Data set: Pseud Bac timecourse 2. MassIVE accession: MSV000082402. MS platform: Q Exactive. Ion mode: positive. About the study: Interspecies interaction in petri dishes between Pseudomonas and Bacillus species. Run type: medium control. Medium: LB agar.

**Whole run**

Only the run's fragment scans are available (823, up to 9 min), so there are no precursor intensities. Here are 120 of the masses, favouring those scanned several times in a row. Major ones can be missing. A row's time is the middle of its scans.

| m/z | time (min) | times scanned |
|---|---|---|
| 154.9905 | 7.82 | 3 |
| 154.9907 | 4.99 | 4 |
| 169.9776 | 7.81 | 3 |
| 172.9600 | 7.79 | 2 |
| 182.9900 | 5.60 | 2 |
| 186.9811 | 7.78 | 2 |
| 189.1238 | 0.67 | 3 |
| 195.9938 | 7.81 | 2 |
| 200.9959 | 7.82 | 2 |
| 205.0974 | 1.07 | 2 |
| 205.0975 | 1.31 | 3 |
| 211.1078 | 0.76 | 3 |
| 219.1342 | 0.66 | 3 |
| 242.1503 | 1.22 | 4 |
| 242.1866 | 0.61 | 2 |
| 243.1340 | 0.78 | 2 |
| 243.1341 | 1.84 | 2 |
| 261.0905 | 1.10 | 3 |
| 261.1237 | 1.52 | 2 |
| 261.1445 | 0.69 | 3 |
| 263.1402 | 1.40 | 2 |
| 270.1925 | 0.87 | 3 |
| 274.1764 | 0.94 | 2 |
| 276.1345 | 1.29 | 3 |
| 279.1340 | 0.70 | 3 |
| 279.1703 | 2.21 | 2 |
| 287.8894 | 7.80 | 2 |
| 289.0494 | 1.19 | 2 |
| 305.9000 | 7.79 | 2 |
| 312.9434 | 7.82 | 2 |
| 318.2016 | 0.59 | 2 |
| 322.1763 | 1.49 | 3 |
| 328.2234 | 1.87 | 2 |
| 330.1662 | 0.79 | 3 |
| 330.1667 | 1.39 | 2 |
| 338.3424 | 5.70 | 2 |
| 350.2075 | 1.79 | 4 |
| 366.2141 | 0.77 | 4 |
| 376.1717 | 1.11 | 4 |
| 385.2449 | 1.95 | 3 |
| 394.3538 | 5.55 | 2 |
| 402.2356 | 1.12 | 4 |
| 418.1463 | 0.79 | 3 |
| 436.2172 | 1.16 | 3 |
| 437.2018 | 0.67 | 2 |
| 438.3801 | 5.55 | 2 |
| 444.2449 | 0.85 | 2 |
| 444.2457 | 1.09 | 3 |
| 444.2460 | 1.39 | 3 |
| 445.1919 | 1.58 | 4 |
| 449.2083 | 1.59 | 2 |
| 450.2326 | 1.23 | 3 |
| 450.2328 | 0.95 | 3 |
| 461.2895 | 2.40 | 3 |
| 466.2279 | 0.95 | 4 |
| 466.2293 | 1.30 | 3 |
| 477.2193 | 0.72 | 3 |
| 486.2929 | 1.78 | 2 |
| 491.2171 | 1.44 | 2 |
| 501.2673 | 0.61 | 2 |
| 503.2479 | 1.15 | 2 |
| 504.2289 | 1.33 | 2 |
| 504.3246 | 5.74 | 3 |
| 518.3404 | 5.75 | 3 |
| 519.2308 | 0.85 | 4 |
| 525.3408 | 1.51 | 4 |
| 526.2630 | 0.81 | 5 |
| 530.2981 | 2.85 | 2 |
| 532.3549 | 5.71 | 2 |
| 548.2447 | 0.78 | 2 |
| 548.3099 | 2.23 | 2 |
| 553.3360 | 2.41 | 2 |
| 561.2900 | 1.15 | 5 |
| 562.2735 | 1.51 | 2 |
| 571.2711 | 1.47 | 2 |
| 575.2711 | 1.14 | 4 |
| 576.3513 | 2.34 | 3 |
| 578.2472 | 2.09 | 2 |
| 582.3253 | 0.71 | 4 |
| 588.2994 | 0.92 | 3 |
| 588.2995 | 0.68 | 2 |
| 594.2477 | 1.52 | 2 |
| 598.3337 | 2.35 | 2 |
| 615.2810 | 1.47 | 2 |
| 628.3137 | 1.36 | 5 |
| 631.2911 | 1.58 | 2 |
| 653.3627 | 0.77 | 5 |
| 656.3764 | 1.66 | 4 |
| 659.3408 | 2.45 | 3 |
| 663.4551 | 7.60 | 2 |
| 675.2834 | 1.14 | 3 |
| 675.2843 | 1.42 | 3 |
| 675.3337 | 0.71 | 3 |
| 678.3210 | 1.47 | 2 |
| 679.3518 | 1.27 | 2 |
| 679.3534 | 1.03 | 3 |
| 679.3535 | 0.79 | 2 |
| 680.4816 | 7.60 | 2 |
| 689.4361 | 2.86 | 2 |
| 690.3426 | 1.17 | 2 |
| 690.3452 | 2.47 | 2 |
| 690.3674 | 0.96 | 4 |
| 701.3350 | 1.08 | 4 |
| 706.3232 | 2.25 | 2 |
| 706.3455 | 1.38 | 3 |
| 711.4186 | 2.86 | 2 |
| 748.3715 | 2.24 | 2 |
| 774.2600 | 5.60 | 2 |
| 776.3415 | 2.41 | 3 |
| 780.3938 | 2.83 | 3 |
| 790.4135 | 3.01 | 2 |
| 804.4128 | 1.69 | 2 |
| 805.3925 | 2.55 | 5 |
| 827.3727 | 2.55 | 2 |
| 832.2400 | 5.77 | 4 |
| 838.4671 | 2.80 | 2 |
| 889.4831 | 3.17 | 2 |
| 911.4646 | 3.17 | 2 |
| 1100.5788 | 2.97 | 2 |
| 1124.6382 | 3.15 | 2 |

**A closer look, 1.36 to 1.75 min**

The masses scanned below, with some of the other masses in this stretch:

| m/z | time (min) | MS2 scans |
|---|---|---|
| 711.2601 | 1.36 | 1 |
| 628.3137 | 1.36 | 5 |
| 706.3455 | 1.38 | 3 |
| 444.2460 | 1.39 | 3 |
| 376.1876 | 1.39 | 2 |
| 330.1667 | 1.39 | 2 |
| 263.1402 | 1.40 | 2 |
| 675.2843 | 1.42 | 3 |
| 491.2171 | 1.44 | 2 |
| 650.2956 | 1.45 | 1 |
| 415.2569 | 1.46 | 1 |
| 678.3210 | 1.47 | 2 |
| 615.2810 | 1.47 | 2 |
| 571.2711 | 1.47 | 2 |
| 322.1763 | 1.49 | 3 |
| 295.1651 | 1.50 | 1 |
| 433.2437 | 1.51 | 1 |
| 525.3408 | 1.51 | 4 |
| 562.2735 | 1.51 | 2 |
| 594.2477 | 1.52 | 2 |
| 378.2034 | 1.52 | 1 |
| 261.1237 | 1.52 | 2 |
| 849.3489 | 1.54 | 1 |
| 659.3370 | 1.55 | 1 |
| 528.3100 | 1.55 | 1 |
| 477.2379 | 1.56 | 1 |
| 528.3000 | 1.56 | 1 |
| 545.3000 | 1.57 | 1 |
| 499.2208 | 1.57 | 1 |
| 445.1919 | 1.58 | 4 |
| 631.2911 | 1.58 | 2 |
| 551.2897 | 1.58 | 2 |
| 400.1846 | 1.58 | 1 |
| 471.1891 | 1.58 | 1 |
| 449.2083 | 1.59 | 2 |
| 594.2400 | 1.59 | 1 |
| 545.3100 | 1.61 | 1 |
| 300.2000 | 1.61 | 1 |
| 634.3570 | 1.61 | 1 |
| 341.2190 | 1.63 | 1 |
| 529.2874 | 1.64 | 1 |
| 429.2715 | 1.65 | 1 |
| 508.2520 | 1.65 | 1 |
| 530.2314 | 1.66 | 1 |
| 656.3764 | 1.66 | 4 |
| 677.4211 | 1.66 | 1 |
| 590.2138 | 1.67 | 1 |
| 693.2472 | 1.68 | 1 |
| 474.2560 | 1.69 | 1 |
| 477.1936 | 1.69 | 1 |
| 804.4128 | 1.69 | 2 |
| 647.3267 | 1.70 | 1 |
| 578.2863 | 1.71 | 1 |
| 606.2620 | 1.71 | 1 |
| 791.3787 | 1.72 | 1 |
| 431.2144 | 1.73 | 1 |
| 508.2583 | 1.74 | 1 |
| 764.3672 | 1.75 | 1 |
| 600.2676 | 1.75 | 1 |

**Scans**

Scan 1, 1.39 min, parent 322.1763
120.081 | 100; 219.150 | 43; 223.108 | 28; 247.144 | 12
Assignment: [M+H]+ of C16H23N3O4; probably Val-Phe-Gly, CC(C)C(N)C(=O)NC(Cc1ccccc1)C(=O)NCC(=O)O or a near isomer. Confidence 0.78. Class: Polypeptides.
Peaks:
- 120.081 = C8H10N+
- 219.150 = C13H19N2O+
- 223.108 = C11H15N2O3+ loss of C5H9NO
- 247.144 = C14H19N2O2+ loss of C2H5NO2

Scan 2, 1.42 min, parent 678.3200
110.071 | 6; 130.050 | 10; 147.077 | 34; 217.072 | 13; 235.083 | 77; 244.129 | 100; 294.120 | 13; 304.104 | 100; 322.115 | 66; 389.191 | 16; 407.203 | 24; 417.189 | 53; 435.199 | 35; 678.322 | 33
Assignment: Ion formula probably C29H44N9O10+. Confidence 0.85. Class: Polypeptides.
Peaks:
- 110.071 = C5H8N3+
- 130.050 = C5H8NO3+
- 147.077 = C5H11N2O3+
- 678.322 = C29H44N9O10+ (precursor)

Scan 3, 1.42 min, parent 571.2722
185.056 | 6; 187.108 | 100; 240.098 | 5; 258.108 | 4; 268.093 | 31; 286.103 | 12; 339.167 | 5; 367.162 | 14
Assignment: Ion C24H39N6O10+, likely [M+H]+ of C24H38N6O10; structure open. Confidence 0.83.
Peaks:
- 185.056 = C7H9N2O4+
- 187.108 = C8H15N2O3+
- 240.098 = C10H14N3O4+
- 258.108 = C10H16N3O5+
- 268.093 = C11H14N3O5+
- 286.103 = C11H16N3O6+

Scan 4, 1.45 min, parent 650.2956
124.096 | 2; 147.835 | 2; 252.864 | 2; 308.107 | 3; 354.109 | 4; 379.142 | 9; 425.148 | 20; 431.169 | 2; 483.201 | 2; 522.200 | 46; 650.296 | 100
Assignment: Ion formula probably C27H45N7NaO8S+. Confidence 0.66.

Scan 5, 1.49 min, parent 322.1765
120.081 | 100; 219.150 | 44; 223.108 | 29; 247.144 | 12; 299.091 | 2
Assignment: [M+H]+ of C16H23N3O4; probably Val-Phe-Gly, CC(C)C(N)C(=O)NC(Cc1ccccc1)C(=O)NCC(=O)O or a near isomer. Confidence 0.78. Class: Polypeptides.
Peaks:
- 120.081 = C8H10N+
- 219.150 = C13H19N2O+
- 223.108 = C11H15N2O3+ loss of C5H9NO
- 247.144 = C14H19N2O2+ loss of C2H5NO2

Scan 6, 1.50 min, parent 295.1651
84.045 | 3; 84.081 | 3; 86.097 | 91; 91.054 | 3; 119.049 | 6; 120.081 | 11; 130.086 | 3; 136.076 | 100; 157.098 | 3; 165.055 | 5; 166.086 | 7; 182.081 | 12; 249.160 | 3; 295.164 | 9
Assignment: [M+H]+ of C15H22N2O4; probably Ile-Tyr, CCC(C)C(N)C(=O)NC(Cc1ccc(O)cc1)C(=O)O or a near isomer. Confidence 0.76. Class: Carboxylic acids and derivatives.
Peaks:
- 86.097 = C5H12N+
- 119.049 = C8H7O+
- 120.081 = C8H10N+
- 136.076 = C8H10NO+
- 165.055 = C9H9O3+
- 166.086 = C9H12NO2+
- 182.081 = C9H12NO3+
- 295.164 = C15H23N2O4+ (precursor)

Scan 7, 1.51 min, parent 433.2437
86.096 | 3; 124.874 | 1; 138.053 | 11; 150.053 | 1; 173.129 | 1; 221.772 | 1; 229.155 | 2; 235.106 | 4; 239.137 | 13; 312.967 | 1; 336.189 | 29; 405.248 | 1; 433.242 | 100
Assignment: Tentatively CC(C)C(N)C(=O)NC(C(=O)N1CCCC1C(=O)N1CCCC1C(=O)O)C(C)C or a related isomer (C20H34N4O5, [M+Na]+). Confidence 0.67. Class: Polypeptides.
Peaks:
- 86.096 = C5H12N+
- 138.053 = C5H9NNaO2+
- 150.053 = C6H9NNaO2+
- 229.155 = C11H21N2O3+
- 235.106 = C10H16N2NaO3+
- 239.137 = C10H20N2NaO3+
- 336.189 = C15H27N3NaO4+ loss of C5H7NO
- 405.248 = C19H34N4NaO4+ loss of CO
- 433.242 = C20H34N4NaO5+ (precursor)

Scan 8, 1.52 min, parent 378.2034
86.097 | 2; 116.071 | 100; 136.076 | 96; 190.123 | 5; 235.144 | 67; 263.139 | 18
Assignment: Ion C19H28N3O5+, likely [M+H]+ of C19H27N3O5; structure open. Confidence 0.99. Class: Carboxylic acids and derivatives.
Candidates for C19H27N3O5 [M+H]+, with the chance of each:
- Val-Tyr-Pro, CC(C)C(N)C(=O)NC(Cc1ccc(O)cc1)C(=O)N1CCCC1C(=O)O: 0.27
- Tyr-Val-Pro, CC(C)C(NC(=O)C(N)Cc1ccc(O)cc1)C(=O)N1CCCC1C(=O)O: 0.20
- not listed: 0.53
Peaks:
- 116.071 = C5H10NO2+
- 136.076 = C8H10NO+
- 190.123 = C12H16NO+
- 235.144 = C13H19N2O2+
- 263.139 = C14H19N2O3+

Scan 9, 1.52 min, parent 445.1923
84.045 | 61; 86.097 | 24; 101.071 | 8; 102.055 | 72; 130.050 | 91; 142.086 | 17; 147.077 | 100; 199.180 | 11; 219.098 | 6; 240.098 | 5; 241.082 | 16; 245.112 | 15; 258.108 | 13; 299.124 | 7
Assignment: Likely magnesium adduct ion: MgC16H36NO9Cl+. Confidence 0.55.

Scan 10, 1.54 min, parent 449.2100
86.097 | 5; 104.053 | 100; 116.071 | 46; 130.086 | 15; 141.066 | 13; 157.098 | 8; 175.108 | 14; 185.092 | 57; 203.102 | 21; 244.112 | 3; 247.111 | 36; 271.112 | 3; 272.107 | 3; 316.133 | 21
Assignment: Tentatively CSCCC(NC(=O)C(NC(=O)C(N)C(C)O)C(C)O)C(=O)N1CCCC1C(=O)O or a related isomer (C18H32N4O7S, [M+H]+). Confidence 0.55. Class: Carboxylic acids and derivatives.
Peaks:
- 86.097 = C5H12N+
- 104.053 = C4H10NS+
- 116.071 = C5H10NO2+
- 130.086 = C6H12NO2+
- 141.066 = C6H9N2O2+
- 157.098 = C7H13N2O2+
- 175.108 = C7H15N2O3+
- 185.092 = C8H13N2O3+
- 203.102 = C8H15N2O4+
- 247.111 = C10H19N2O3S+
- 316.133 = C13H22N3O4S+

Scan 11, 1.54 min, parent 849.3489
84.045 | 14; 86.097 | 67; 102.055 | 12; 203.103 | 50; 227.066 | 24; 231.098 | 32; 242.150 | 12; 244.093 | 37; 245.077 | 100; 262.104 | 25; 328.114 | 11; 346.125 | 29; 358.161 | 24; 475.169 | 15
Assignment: Ion C33H53N8O18+, likely [M+H]+ of C33H52N8O18; structure open. Confidence 0.85.
Peaks:
- 84.045 = C4H6NO+
- 86.097 = C5H12N+
- 102.055 = C4H8NO2+
- 242.150 = C11H20N3O3+

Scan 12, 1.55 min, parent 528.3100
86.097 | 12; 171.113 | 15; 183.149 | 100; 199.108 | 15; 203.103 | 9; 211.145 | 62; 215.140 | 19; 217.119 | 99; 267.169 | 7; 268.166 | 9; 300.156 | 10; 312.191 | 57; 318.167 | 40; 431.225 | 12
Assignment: Fragments with one fitting formula: 86.097 C5H12N+. Ranked ion formulas (unconfirmed): C26H46N3O6S+ 0.10.

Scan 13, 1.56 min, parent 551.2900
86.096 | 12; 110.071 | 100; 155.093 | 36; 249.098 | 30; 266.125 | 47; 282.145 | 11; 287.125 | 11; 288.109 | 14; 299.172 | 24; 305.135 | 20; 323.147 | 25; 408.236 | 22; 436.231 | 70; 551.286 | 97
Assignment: Fragments with one fitting formula: 86.096 C5H12N+.

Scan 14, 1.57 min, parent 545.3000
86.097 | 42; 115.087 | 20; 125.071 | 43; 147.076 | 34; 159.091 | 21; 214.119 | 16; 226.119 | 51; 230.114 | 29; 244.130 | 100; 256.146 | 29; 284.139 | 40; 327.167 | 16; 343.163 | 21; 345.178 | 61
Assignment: Fragments with one fitting formula: 159.091 C10H11N2+, 147.076 C5H11N2O3+, 115.087 C5H11N2O+, 86.097 C5H12N+. Often a marker: 159.091 (tryptophan immonium), 86.097 (leucine or isoleucine immonium); isomers are possible.

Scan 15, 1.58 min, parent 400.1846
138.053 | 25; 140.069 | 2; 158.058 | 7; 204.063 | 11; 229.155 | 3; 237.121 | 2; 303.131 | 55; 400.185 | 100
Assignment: Comes out with scan 8, and together they fit one molecule, C19H27N3O5, as [M+H]+ there and [M+Na]+ here. Tentatively Tyr-Val-Pro, CC(C)C(NC(=O)C(N)Cc1ccc(O)cc1)C(=O)N1CCCC1C(=O)O or a related isomer (C19H27N3O5, [M+Na]+). Confidence 0.52. Class: Carboxylic acids and derivatives.
Candidates for C19H27N3O5 [M+Na]+, with the chance of each:
- Tyr-Val-Pro, CC(C)C(NC(=O)C(N)Cc1ccc(O)cc1)C(=O)N1CCCC1C(=O)O: 0.19
- Val-Tyr-Pro, CC(C)C(N)C(=O)NC(Cc1ccc(O)cc1)C(=O)N1CCCC1C(=O)O: 0.12
- not listed: 0.69
Peaks:
- 138.053 = C5H9NNaO2+
- 158.058 = C8H9NNaO+
- 204.063 = C9H11NNaO3+
- 303.131 = C14H20N2NaO4+ loss of C5H7NO
- 400.185 = C19H27N3NaO5+ (precursor)

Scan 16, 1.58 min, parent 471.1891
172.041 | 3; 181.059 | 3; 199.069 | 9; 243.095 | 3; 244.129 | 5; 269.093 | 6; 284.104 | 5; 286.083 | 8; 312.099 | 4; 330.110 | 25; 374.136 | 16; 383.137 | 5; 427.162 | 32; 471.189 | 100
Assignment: Appears at about the same time as scan 10, and together they fit one molecule, C18H32N4O7S, as [M+H]+ there and [M+Na]+ here. [M+Na]+ of C18H32N4O7S; probably CSCCC(NC(=O)C(NC(=O)C(N)C(C)O)C(C)O)C(=O)N1CCCC1C(=O)O or a near isomer. Confidence 0.74. Class: Carboxylic acids and derivatives.
Peaks:
- 172.041 = C5H11NNaO2S+
- 181.059 = C6H10N2NaO3+
- 199.069 = C6H12N2NaO4+
- 244.129 = C10H18N3O4+
- 286.083 = C9H17N3NaO4S+
- 312.099 = C11H19N3NaO4S+
- 330.110 = C11H21N3NaO5S+
- 471.189 = C18H32N4NaO7S+ (precursor)

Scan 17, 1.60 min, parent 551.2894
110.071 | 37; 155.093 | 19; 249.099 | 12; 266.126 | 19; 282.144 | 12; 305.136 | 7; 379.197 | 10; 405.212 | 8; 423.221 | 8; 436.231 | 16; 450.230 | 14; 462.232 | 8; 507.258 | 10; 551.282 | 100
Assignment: Ion formula probably C24H41N5NaO8+. What was isolated is the M+1 isotope of that ion. Confidence 0.51.

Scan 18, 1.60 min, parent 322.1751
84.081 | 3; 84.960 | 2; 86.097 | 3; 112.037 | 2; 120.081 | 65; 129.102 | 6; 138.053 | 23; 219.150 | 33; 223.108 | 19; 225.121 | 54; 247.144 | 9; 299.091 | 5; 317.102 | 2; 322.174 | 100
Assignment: Ion C14H25N3NaO4+, likely [M+Na]+ of C14H25N3O4; structure open. This scan alone may not settle the call. Confidence 0.90.
Peaks:
- 84.081 = C5H10N+
- 86.097 = C5H12N+
- 120.081 = C8H10N+
- 129.102 = C6H13N2O+
- 138.053 = C5H9NNaO2+
- 219.150 = C13H19N2O+
- 223.108 = C11H15N2O3+
- 225.121 = C9H18N2NaO3+ loss of C5H7NO
- 247.144 = C14H19N2O2+
- 322.174 = C14H25N3NaO4+ (precursor)

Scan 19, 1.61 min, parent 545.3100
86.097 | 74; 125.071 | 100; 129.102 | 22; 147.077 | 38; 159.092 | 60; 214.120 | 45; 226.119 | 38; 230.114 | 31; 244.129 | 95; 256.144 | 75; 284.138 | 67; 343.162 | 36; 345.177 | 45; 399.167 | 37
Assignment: Fragments with one fitting formula: 159.092 C10H11N2+, 86.097 C5H12N+. Often a marker: 159.092 (tryptophan immonium), 86.097 (leucine or isoleucine immonium); isomers are possible.

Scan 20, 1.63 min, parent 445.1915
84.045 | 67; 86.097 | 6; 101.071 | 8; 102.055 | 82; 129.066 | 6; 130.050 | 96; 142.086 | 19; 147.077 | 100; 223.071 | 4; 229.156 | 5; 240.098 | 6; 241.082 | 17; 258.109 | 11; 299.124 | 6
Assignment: Likely magnesium adduct ion: MgC16H36NO9Cl+. Confidence 0.55.

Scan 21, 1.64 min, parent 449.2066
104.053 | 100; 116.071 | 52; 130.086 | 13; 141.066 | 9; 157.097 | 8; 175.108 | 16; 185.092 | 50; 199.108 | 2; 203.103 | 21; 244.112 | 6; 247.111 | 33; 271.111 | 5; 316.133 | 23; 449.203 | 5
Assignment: Elutes with scan 16, and together they fit one molecule, C18H32N4O7S, as [M+Na]+ there and [M+H]+ here. Tentatively CSCCC(NC(=O)C(NC(=O)C(N)C(C)O)C(C)O)C(=O)N1CCCC1C(=O)O or a related isomer (C18H32N4O7S, [M+H]+). Confidence 0.55. Class: Carboxylic acids and derivatives.
Peaks:
- 104.053 = C4H10NS+
- 116.071 = C5H10NO2+
- 130.086 = C6H12NO2+
- 141.066 = C6H9N2O2+
- 157.097 = C7H13N2O2+
- 175.108 = C7H15N2O3+
- 185.092 = C8H13N2O3+
- 203.103 = C8H15N2O4+
- 247.111 = C10H19N2O3S+
- 271.111 = C12H19N2O3S+
- 316.133 = C13H22N3O4S+
- 449.203 = C18H33N4O7S+ (precursor)

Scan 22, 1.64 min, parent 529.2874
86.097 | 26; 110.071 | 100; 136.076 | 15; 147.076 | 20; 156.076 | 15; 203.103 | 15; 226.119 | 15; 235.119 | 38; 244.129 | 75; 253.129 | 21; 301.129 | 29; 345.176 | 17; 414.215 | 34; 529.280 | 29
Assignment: Fragments with one fitting formula: 156.076 C6H10N3O2+, 147.076 C5H11N2O3+, 86.097 C5H12N+. Often a marker: 86.097 (leucine or isoleucine immonium); isomers are possible.

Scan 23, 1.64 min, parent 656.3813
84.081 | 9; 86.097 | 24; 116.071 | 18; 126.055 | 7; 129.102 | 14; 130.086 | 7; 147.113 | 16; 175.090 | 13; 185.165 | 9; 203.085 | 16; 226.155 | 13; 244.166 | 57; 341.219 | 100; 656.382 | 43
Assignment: Fragments with one fitting formula: 147.113 C6H15N2O2+, 116.071 C5H10NO2+, 86.097 C5H12N+, 84.081 C5H10N+. Often a marker: 86.097 (leucine or isoleucine immonium); isomers are possible.

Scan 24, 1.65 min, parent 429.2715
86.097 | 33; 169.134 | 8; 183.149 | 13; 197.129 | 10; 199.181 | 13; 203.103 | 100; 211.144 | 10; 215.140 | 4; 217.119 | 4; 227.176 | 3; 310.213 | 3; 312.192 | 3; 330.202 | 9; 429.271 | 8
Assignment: Ion C20H37N4O6+, likely [M+H]+ of C20H36N4O6; structure open. Confidence 0.77. Class: Polypeptides.
Peaks:
- 86.097 = C5H12N+
- 169.134 = C9H17N2O+
- 183.149 = C10H19N2O+
- 197.129 = C10H17N2O2+
- 199.181 = C11H23N2O+
- 203.103 = C8H15N2O4+
- 211.144 = C11H19N2O2+
- 330.202 = C15H28N3O5+ loss of C5H9NO
- 429.271 = C20H37N4O6+ (precursor)

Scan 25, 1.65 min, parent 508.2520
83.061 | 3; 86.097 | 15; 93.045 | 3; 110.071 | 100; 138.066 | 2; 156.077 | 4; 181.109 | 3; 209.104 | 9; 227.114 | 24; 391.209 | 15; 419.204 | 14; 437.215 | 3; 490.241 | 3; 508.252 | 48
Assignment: Ion C22H34N7O7+, likely [M+H]+ of C22H33N7O7; structure open. Confidence 0.96. Class: Polypeptides.
Candidates for C22H33N7O7 [M+H]+, with the chance of each:
- CCC(C)C(NC(=O)CNC(=O)C1CCC(=O)N1)C(=O)NC(Cc1cnc[nH]1)C(=O)NC(C)C(=O)O (in silico): 0.21
- not listed: 0.79
Peaks:
- 86.097 = C5H12N+
- 110.071 = C5H8N3+
- 391.209 = C18H27N6O4+
- 419.204 = C19H27N6O5+ loss of C3H7NO2
- 508.252 = C22H34N7O7+ (precursor)

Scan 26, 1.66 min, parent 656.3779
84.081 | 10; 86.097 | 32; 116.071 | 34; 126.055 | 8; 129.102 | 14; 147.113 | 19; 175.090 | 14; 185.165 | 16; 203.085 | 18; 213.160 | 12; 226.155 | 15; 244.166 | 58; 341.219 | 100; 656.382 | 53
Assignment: Ion formula probably C30H54N7O7S+. Confidence 0.67.
Peaks:
- 84.081 = C5H10N+
- 86.097 = C5H12N+
- 116.071 = C5H10NO2+
- 126.055 = C6H8NO2+
- 129.102 = C6H13N2O+
- 147.113 = C6H15N2O2+
- 175.090 = C7H15N2OS+
- 185.165 = C10H21N2O+
- 213.160 = C11H21N2O2+
- 226.155 = C11H20N3O2+
- 244.166 = C11H22N3O3+
- 341.219 = C16H29N4O4+
- 656.382 = C30H54N7O7S+ (precursor)

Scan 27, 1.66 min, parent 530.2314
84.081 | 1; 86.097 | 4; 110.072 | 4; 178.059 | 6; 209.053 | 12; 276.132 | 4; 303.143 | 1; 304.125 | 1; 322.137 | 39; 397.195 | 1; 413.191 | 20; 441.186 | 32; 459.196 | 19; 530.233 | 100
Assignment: Comes out with scan 25, and the two masses fit one molecule, C22H33N7O7, as [M+H]+ there and [M+Na]+ here. The ion is then C22H33N7NaO7+.
Peaks:
- 86.097 = C5H12N+
- 110.072 = C5H8N3+
- 178.059 = C6H9N3NaO2+
- 209.053 = C7H10N2NaO4+
- 276.132 = C12H19N3NaO3+
- 530.233 = C22H33N7NaO7+ (precursor)

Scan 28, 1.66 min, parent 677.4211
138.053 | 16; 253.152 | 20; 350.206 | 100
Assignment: Ion formula probably C32H58N6NaO8+. Confidence 0.89.
Peaks:
- 138.053 = C5H9NNaO2+

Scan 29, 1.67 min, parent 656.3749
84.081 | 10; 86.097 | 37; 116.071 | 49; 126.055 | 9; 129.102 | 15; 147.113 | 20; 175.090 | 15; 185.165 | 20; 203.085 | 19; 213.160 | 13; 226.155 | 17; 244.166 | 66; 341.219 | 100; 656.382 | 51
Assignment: Fragments with one fitting formula: 147.113 C6H15N2O2+, 116.071 C5H10NO2+, 86.097 C5H12N+, 84.081 C5H10N+. Often a marker: 86.097 (leucine or isoleucine immonium); isomers are possible.

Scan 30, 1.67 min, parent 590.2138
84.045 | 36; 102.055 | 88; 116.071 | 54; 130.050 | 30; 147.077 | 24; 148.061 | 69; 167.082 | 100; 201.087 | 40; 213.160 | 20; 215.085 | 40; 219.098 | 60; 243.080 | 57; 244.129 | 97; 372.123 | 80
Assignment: Ion C23H36N5O11S+, likely [M+H]+ of C23H35N5O11S; structure open. Confidence 0.97. Class: Polypeptides.
Candidates for C23H35N5O11S [M+H]+, with the chance of each:
- CSCCC(NC(=O)C1CCC(=O)N1)C(=O)NC(CCC(=O)O)C(=O)NC(C)C(=O)NC(CCC(=O)O)C(=O)O (in silico): 0.23
- not listed: 0.77
Peaks:
- 84.045 = C4H6NO+
- 102.055 = C4H8NO2+
- 116.071 = C5H10NO2+
- 130.050 = C5H8NO3+
- 147.077 = C5H11N2O3+
- 148.061 = C5H10NO4+
- 167.082 = C8H11N2O2+
- 201.087 = C8H13N2O4+
- 213.160 = C11H21N2O2+
- 219.098 = C8H15N2O5+
- 244.129 = C10H18N3O4+
- 372.123 = C15H22N3O6S+

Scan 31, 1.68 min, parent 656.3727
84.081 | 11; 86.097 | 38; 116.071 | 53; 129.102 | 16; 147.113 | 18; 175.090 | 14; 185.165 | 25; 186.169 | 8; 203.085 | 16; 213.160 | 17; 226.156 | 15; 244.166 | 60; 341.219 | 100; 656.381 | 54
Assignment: Fragments with one fitting formula: 116.071 C5H10NO2+, 86.097 C5H12N+, 84.081 C5H10N+. Often a marker: 86.097 (leucine or isoleucine immonium); isomers are possible.

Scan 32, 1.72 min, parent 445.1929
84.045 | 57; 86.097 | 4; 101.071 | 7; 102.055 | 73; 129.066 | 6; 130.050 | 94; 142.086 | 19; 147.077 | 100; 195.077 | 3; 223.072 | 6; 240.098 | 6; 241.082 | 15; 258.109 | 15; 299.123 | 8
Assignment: Likely magnesium adduct ion: MgC16H36NO9Cl+. Confidence 0.55.

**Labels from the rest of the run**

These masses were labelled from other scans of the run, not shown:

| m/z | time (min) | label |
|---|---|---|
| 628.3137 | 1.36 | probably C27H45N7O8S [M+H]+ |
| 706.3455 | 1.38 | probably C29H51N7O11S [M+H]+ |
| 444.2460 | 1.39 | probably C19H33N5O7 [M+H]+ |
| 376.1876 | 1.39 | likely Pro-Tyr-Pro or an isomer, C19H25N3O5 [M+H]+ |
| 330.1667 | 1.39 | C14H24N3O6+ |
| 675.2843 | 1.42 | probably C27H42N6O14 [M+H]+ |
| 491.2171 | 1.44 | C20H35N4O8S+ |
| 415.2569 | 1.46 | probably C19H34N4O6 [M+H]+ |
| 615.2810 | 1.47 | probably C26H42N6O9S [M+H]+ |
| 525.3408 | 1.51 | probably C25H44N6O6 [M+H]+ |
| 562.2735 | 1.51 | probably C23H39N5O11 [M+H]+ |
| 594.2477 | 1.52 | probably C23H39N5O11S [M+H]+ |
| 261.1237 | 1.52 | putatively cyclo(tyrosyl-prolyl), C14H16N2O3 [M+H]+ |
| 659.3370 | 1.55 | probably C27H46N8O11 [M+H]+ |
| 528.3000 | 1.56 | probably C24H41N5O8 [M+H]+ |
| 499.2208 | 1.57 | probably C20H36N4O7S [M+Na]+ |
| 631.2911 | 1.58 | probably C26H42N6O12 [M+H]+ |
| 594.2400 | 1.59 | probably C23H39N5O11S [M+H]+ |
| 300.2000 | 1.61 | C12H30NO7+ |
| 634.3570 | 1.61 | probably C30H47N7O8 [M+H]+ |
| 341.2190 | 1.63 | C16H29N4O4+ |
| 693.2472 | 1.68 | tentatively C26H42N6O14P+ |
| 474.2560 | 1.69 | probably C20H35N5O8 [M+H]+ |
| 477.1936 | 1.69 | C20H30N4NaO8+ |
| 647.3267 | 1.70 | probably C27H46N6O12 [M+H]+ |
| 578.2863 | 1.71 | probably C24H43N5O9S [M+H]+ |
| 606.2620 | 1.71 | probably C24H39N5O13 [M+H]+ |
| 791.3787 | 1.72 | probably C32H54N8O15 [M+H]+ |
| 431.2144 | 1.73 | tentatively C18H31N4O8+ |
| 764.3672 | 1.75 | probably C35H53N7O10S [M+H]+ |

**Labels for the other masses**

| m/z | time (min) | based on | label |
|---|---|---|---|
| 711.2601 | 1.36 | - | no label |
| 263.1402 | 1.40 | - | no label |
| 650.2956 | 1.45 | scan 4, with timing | probably [M+Na]+ of the molecule that gives 628.3137 (C27H45N7O8S) |
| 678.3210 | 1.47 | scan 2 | tentatively C29H44N9O10+ |
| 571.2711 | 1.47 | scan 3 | probably C24H38N6O10 [M+H]+ |
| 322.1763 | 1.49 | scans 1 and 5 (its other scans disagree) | likely Val-Phe-Gly or an isomer, C16H23N3O4 [M+H]+ |
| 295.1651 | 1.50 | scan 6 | likely Ile-Tyr or an isomer, C15H22N2O4 [M+H]+ |
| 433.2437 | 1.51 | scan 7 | tentatively CC(C)C(N)C(=O)NC(C(=O)N1CCCC1C(=O)N1CCCC1C(=O)O)C(C)C or an isomer, C20H34N4O5 [M+Na]+ |
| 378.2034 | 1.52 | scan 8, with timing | probably [M+H]+ of the molecule that gives 400.1846 (tentatively Tyr-Val-Pro or an isomer) |
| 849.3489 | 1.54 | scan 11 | probably C33H52N8O18 [M+H]+ |
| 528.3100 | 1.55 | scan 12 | no label |
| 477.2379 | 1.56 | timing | probably [M+H]+ of the molecule that gives 499.2208 (C20H36N4O7S) |
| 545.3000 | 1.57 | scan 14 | no label |
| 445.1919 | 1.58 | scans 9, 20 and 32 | probably a magnesium adduct ion |
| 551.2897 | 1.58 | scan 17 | perhaps an isotope peak of C24H41N5NaO8+ |
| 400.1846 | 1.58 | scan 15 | tentatively Tyr-Val-Pro or an isomer, C19H27N3O5 [M+Na]+ |
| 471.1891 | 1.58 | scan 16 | likely CSCCC(NC(=O)C(NC(=O)C(N)C(C)O)C(C)O)C(=O)N1CCCC1C(=O)O or an isomer, C18H32N4O7S [M+Na]+ |
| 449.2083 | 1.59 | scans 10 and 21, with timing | probably [M+H]+ of the molecule that gives 471.1891 (C18H32N4O7S) |
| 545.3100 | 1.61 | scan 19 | no label |
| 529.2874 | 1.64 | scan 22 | no label |
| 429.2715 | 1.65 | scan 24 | probably C20H36N4O6 [M+H]+ |
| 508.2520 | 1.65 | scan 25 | probably C22H33N7O7 [M+H]+ |
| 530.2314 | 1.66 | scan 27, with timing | probably [M+Na]+ of the molecule that gives 508.2520 (C22H33N7O7) |
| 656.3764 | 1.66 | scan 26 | tentatively C30H54N7O7S+ |
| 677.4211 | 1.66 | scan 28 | tentatively C32H58N6NaO8+ |
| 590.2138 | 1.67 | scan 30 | probably C23H35N5O11S [M+H]+ |
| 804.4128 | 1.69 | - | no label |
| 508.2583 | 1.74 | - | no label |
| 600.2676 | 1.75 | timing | probably [M+Na]+ of the molecule that gives 578.2863 (C24H43N5O9S) |

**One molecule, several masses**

- At 1.36 min, 2 masses probably come from one molecule, C27H45N7O8S: 628.3137 [M+H]+ and 650.2956 [M+Na]+.
- At 1.57 min, 2 masses probably come from one molecule, C20H36N4O7S: 499.2208 [M+Na]+ and 477.2379 [M+H]+.
- At 1.58 min, 2 masses probably come from one molecule, tentatively Tyr-Val-Pro or an isomer (C19H27N3O5): 400.1846 [M+Na]+ and 378.2034 [M+H]+.
- At 1.58 min, 2 masses probably come from one molecule, likely CSCCC(NC(=O)C(NC(=O)C(N)C(C)O)C(C)O)C(=O)N1CCCC1C(=O)O or an isomer (C18H32N4O7S): 471.1891 [M+Na]+ and 449.2083 [M+H]+.
- At 1.65 min, 2 masses probably come from one molecule, C22H33N7O7: 508.2520 [M+H]+ and 530.2314 [M+Na]+.
- At 1.71 min, 2 masses probably come from one molecule, C24H43N5O9S: 578.2863 [M+H]+ and 600.2676 [M+Na]+.